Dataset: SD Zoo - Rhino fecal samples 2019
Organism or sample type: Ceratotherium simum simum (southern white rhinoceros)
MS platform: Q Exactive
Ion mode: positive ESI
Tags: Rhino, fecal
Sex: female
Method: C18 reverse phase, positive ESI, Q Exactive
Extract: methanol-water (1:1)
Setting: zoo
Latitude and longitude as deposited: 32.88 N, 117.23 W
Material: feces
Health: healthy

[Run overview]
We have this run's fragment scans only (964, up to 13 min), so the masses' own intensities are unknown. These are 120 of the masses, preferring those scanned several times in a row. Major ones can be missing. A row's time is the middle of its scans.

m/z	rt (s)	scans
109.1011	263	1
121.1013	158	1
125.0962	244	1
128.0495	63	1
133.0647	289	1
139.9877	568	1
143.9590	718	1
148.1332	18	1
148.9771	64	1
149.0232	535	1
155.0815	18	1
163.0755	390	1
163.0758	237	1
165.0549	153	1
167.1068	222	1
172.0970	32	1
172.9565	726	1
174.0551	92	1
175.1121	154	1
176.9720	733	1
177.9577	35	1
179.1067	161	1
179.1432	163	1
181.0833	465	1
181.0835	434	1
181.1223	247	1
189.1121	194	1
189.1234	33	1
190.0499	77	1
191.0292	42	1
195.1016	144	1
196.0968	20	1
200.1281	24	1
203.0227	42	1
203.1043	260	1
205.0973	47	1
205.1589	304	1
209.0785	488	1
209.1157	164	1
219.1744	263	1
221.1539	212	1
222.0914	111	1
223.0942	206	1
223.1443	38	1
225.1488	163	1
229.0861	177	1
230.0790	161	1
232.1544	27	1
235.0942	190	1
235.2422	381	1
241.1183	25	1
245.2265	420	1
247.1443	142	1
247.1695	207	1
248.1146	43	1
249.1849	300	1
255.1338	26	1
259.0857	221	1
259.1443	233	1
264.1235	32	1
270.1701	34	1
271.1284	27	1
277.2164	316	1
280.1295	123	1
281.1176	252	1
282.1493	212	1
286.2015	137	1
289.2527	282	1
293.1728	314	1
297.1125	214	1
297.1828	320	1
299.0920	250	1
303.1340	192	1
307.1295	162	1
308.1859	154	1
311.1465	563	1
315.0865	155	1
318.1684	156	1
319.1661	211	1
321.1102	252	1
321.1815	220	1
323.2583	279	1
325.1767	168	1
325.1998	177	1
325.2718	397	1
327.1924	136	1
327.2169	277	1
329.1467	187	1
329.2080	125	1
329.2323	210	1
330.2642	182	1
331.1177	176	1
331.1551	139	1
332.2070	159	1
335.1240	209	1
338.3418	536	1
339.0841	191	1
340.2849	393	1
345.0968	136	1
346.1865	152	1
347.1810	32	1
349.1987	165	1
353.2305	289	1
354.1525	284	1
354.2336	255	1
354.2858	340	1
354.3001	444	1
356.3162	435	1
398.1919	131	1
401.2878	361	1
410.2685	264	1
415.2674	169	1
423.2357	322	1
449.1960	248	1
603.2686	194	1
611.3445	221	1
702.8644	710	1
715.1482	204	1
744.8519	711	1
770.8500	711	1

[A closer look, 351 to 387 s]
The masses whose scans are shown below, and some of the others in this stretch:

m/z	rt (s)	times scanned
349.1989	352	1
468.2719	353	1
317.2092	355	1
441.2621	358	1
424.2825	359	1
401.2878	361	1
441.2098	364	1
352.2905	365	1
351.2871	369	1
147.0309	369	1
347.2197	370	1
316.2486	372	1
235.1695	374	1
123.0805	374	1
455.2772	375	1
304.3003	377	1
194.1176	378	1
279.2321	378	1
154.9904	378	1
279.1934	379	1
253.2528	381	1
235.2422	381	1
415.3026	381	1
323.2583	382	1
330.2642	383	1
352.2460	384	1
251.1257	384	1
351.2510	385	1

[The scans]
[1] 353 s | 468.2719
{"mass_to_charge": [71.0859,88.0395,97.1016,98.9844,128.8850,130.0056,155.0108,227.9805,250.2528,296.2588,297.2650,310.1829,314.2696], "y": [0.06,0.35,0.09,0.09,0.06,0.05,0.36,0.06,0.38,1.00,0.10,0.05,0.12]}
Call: A weak lead: LPS O-15:1, C21H42NO8P, [M+H]+.
Fragment ions:
  71.0859 C5H11+
  88.0395 C3H6NO2+
  97.1016 C7H13+
  98.9844 H4O4P+
  155.0108 C3H8O5P+
  250.2528 C17H32N+
  296.2588 C18H34NO2+
  314.2696 C18H36NO3+

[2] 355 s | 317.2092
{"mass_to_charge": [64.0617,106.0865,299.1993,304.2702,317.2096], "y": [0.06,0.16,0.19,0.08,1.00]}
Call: Tentative composition C18H30NaO3+. A better scan would help confirm this.

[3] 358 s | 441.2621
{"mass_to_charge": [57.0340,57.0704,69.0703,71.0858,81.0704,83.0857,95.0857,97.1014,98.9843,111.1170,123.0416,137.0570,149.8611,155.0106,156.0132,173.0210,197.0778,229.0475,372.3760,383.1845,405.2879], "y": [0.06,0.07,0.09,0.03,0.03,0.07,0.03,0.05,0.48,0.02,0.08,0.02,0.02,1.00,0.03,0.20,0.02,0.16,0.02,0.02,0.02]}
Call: A weak lead: LPG O-14:1, C20H41O8P, [M+H]+.
Fragment ions:
  57.0340 C3H5O+
  57.0704 C4H9+
  69.0703 C5H9+
  83.0857 C6H11+
  97.1014 C7H13+
  98.9843 H4O4P+
  155.0106 C3H8O5P+
  173.0210 C3H10O6P+
  229.0475 C6H14O7P+

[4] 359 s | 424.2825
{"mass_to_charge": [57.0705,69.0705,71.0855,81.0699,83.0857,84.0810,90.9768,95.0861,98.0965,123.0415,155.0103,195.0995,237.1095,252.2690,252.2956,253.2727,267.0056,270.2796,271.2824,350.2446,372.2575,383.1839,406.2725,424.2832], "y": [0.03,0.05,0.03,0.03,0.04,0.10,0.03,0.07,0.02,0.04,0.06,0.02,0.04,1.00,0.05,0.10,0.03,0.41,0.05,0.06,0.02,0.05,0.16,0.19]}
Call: Ion C20H43NO6P+, likely [M+H]+ of C20H42NO6P; structure open.
Fragment ions:
  69.0705 C5H9+
  84.0810 C5H10N+
  95.0861 C7H11+
  155.0103 C3H8O5P+
  252.2690 C17H34N+
  270.2796 C17H36NO+
  406.2725 C20H41NO5P+ (loss of H2O)
  424.2832 C20H43NO6P+ (precursor)

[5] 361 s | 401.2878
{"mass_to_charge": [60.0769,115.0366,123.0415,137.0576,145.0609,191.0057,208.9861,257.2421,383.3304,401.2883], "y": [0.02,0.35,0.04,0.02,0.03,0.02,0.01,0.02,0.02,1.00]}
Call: Tentative composition C20H42NaO6+.
Fragment ions:
  115.0366 C3H8NaO3+
  401.2883 C20H42NaO6+ (precursor)

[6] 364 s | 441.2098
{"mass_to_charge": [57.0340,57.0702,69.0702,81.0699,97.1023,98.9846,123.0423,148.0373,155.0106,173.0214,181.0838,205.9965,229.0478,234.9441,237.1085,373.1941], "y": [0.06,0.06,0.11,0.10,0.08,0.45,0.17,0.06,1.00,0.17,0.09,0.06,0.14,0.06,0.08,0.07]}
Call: Fragments with one fitting formula: 81.0699 C6H9+, 69.0702 C5H9+, 57.0702 C4H9+, 57.0340 C3H5O+. Formula: undetermined. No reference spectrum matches.

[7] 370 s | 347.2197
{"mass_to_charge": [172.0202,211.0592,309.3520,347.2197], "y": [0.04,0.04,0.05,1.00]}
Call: Tentative composition C19H32NaO4+. This ion alone may not settle the call.

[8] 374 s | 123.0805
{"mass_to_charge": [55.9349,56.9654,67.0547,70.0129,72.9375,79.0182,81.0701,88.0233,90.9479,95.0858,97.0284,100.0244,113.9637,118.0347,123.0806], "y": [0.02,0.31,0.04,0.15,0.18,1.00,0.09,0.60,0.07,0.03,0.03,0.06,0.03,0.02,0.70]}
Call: Ion C8H11O+, likely [M+H]+ of C8H10O; structure open.

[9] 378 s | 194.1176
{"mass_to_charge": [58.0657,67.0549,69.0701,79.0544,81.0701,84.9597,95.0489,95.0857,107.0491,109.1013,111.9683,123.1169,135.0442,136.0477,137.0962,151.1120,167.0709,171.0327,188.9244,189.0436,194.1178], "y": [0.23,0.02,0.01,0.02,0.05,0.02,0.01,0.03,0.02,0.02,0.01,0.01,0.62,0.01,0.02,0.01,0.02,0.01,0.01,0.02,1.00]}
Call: Tentatively (4-carboxyphenyl)methyl-trimethylazanium, C[N+](C)(C)Cc1ccc(C(=O)O)cc1 (C11H16NO2, [M]+).
Structure candidates for C11H16NO2 [M]+, most likely first:
  (4-carboxyphenyl)methyl-trimethylazanium, C[N+](C)(C)Cc1ccc(C(=O)O)cc1 0.55
  (3-carboxyphenyl)methyl-trimethylazanium, C[N+](C)(C)Cc1cccc(C(=O)O)c1 0.06
  other 0.39
Fragment ions:
  58.0657 C3H8N+
  67.0549 C5H7+
  81.0701 C6H9+
  95.0857 C7H11+ (loss of C4H5NO2)
  135.0442 C8H7O2+ (loss of C3H9N)
  194.1178 C11H16NO2+ (precursor)

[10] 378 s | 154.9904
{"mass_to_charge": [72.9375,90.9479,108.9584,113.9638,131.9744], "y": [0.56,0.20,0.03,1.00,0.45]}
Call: Reads as inorganic or metal-containing ion.

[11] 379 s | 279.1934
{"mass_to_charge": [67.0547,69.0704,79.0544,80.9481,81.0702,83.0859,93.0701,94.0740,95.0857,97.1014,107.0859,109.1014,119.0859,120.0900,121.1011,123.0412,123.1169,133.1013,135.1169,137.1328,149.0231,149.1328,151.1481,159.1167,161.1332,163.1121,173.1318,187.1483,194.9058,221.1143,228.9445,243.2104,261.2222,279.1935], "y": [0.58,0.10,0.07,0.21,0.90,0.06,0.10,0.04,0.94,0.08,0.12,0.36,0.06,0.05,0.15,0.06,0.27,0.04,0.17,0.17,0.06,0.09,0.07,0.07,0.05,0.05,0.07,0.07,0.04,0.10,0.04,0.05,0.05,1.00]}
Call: Tentative composition C15H28NaO3+.
Fragment ions:
  67.0547 C5H7+
  69.0704 C5H9+
  79.0544 C6H7+
  81.0702 C6H9+
  83.0859 C6H11+
  93.0701 C7H9+
  95.0857 C7H11+
  97.1014 C7H13+
  107.0859 C8H11+
  109.1014 C8H13+
  119.0859 C9H11+
  121.1011 C9H13+
  123.0412 C5H8NaO2+
  123.1169 C9H15+
  133.1013 C10H13+
  135.1169 C10H15+
  137.1328 C10H17+
  149.1328 C11H17+
  151.1481 C11H19+
  159.1167 C12H15+
  161.1332 C12H17+
  173.1318 C13H17+
  187.1483 C14H19+
  221.1143 C11H18NaO3+ (loss of C4H10)
  279.1935 C15H28NaO3+ (precursor)

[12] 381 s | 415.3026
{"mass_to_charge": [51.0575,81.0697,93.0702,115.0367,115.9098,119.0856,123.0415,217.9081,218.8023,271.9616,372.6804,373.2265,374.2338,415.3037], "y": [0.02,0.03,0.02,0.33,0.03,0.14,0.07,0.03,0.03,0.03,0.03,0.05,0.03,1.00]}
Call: Fragments with one fitting formula: 119.0856 C9H11+, 93.0702 C7H9+, 81.0697 C6H9+. Formula: undetermined. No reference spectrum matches.

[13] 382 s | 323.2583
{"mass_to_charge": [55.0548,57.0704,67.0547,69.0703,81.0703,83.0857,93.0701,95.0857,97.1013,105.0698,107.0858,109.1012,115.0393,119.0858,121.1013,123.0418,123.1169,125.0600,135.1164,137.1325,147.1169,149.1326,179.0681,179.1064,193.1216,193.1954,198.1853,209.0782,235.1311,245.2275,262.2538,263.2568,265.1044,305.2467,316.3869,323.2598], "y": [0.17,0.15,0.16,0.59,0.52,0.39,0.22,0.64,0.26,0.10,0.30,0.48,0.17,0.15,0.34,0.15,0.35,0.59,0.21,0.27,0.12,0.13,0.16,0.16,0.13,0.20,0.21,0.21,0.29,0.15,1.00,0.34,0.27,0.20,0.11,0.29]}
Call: Composition C20H35O3+; not identified further.
Fragment ions:
  55.0548 C4H7+
  57.0704 C4H9+
  67.0547 C5H7+
  69.0703 C5H9+
  81.0703 C6H9+
  83.0857 C6H11+
  93.0701 C7H9+
  95.0857 C7H11+
  97.1013 C7H13+
  105.0698 C8H9+
  107.0858 C8H11+
  109.1012 C8H13+
  115.0393 C5H7O3+
  119.0858 C9H11+
  121.1013 C9H13+
  123.1169 C9H15+
  125.0600 C7H9O2+
  135.1164 C10H15+
  137.1325 C10H17+
  147.1169 C11H15+
  149.1326 C11H17+
  179.1064 C11H15O2+
  193.1216 C12H17O2+
  193.1954 C14H25+
  245.2275 C18H29+ (loss of C2H6O3)
  323.2598 C20H35O3+ (precursor)

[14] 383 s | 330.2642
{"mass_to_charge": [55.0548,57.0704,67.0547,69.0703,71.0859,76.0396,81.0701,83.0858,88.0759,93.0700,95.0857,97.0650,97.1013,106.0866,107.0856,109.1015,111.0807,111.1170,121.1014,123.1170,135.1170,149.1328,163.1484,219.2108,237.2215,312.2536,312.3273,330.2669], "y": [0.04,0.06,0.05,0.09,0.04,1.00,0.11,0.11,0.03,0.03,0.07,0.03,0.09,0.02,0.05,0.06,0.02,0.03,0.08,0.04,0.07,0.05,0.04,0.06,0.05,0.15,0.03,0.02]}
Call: [M+H]+, C18H35NO4, CCCCCCCCCCCCCC(O)CC(=O)NCC(=O)O, 3-hydroxyhexadecanoyl glycine [level 2] Branching and double-bond position are not determined by this spectrum.
Fragment ions:
  55.0548 C4H7+
  57.0704 C4H9+
  67.0547 C5H7+
  69.0703 C5H9+
  71.0859 C5H11+
  76.0396 C2H6NO2+
  81.0701 C6H9+
  83.0858 C6H11+
  93.0700 C7H9+
  95.0857 C7H11+
  97.0650 C6H9O+
  97.1013 C7H13+
  107.0856 C8H11+
  109.1015 C8H13+
  111.0807 C7H11O+
  111.1170 C8H15+
  121.1014 C9H13+
  123.1170 C9H15+
  135.1170 C10H15+
  149.1328 C11H17+
  163.1484 C12H19+
  219.2108 C16H27+
  237.2215 C16H29O+ (loss of C2H7NO3)
  312.2536 C18H34NO3+ (loss of H2O)
  330.2669 C18H36NO4+ (precursor)

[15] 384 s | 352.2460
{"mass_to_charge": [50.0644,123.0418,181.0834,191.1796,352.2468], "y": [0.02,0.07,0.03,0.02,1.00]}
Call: Comes out with scan 14, and together they fit one molecule, C18H35NO4, as [M+H]+ there and [M+Na]+ here. The ion is then C18H35NNaO4+.
Structure candidates for C18H35NO4 [M+Na]+, most likely first:
  3-[2-carboxyethyl(dodecyl)amino]propanoic acid, CCCCCCCCCCCCN(CCC(=O)O)CCC(=O)O 0.26
  other 0.74
Fragment ions:
  123.0418 C5H8NaO2+
  181.0834 C8H14NaO3+
  191.1796 C14H23+
  352.2468 C18H35NNaO4+ (precursor)

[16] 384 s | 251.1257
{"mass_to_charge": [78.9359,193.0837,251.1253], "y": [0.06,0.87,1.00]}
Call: Composition C12H20NaO4+; not identified further. A better scan would help confirm this.
Fragment ions:
  193.0837 C9H14NaO3+ (loss of C3H6O)
  251.1253 C12H20NaO4+ (precursor)

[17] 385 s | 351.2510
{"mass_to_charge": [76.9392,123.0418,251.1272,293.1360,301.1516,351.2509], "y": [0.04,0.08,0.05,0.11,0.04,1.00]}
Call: Tentative composition C19H36NaO4+.

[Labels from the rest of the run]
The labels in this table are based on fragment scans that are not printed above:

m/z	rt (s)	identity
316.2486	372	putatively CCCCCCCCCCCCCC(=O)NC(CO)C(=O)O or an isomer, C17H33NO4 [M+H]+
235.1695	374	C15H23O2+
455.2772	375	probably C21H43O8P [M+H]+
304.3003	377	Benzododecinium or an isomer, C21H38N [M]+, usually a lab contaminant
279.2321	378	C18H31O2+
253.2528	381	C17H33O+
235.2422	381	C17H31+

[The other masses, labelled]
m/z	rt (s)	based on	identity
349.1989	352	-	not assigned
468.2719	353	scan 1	tentatively LPS O-15:1, C21H42NO8P [M+H]+
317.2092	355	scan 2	tentatively C18H30NaO3+
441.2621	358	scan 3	tentatively LPG O-14:1, C20H41O8P [M+H]+
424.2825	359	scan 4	probably C20H42NO6P [M+H]+
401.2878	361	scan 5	tentatively C20H42NaO6+
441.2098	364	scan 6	not assigned
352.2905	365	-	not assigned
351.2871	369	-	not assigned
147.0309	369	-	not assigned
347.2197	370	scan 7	tentatively C19H32NaO4+
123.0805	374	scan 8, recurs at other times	probably C8H10O [M+H]+ (perhaps background, or a peak's tail)
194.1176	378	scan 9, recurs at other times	tentatively (4-carboxyphenyl)methyl-trimethylazanium, C11H16NO2 [M]+, usually a lab contaminant (perhaps background, or a peak's tail)
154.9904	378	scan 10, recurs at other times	probably an inorganic or metal-containing ion (perhaps background, or a peak's tail)
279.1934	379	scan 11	tentatively C15H28NaO3+
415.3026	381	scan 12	not assigned
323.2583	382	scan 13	C20H35O3+
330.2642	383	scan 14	putatively 3-hydroxyhexadecanoyl glycine or an isomer, C18H35NO4 [M+H]+
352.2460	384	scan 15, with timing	probably [M+Na]+ of the molecule that gives 330.2642 (putatively 3-hydroxyhexadecanoyl glycine or an isomer)
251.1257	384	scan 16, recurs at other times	probably C12H20NaO4+ (perhaps background, or a peak's tail)
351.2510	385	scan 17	tentatively C19H36NaO4+

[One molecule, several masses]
- At 383 s, 2 masses probably come from one molecule, putatively 3-hydroxyhexadecanoyl glycine or an isomer (C18H35NO4): 330.2642 [M+H]+ and 352.2460 [M+Na]+.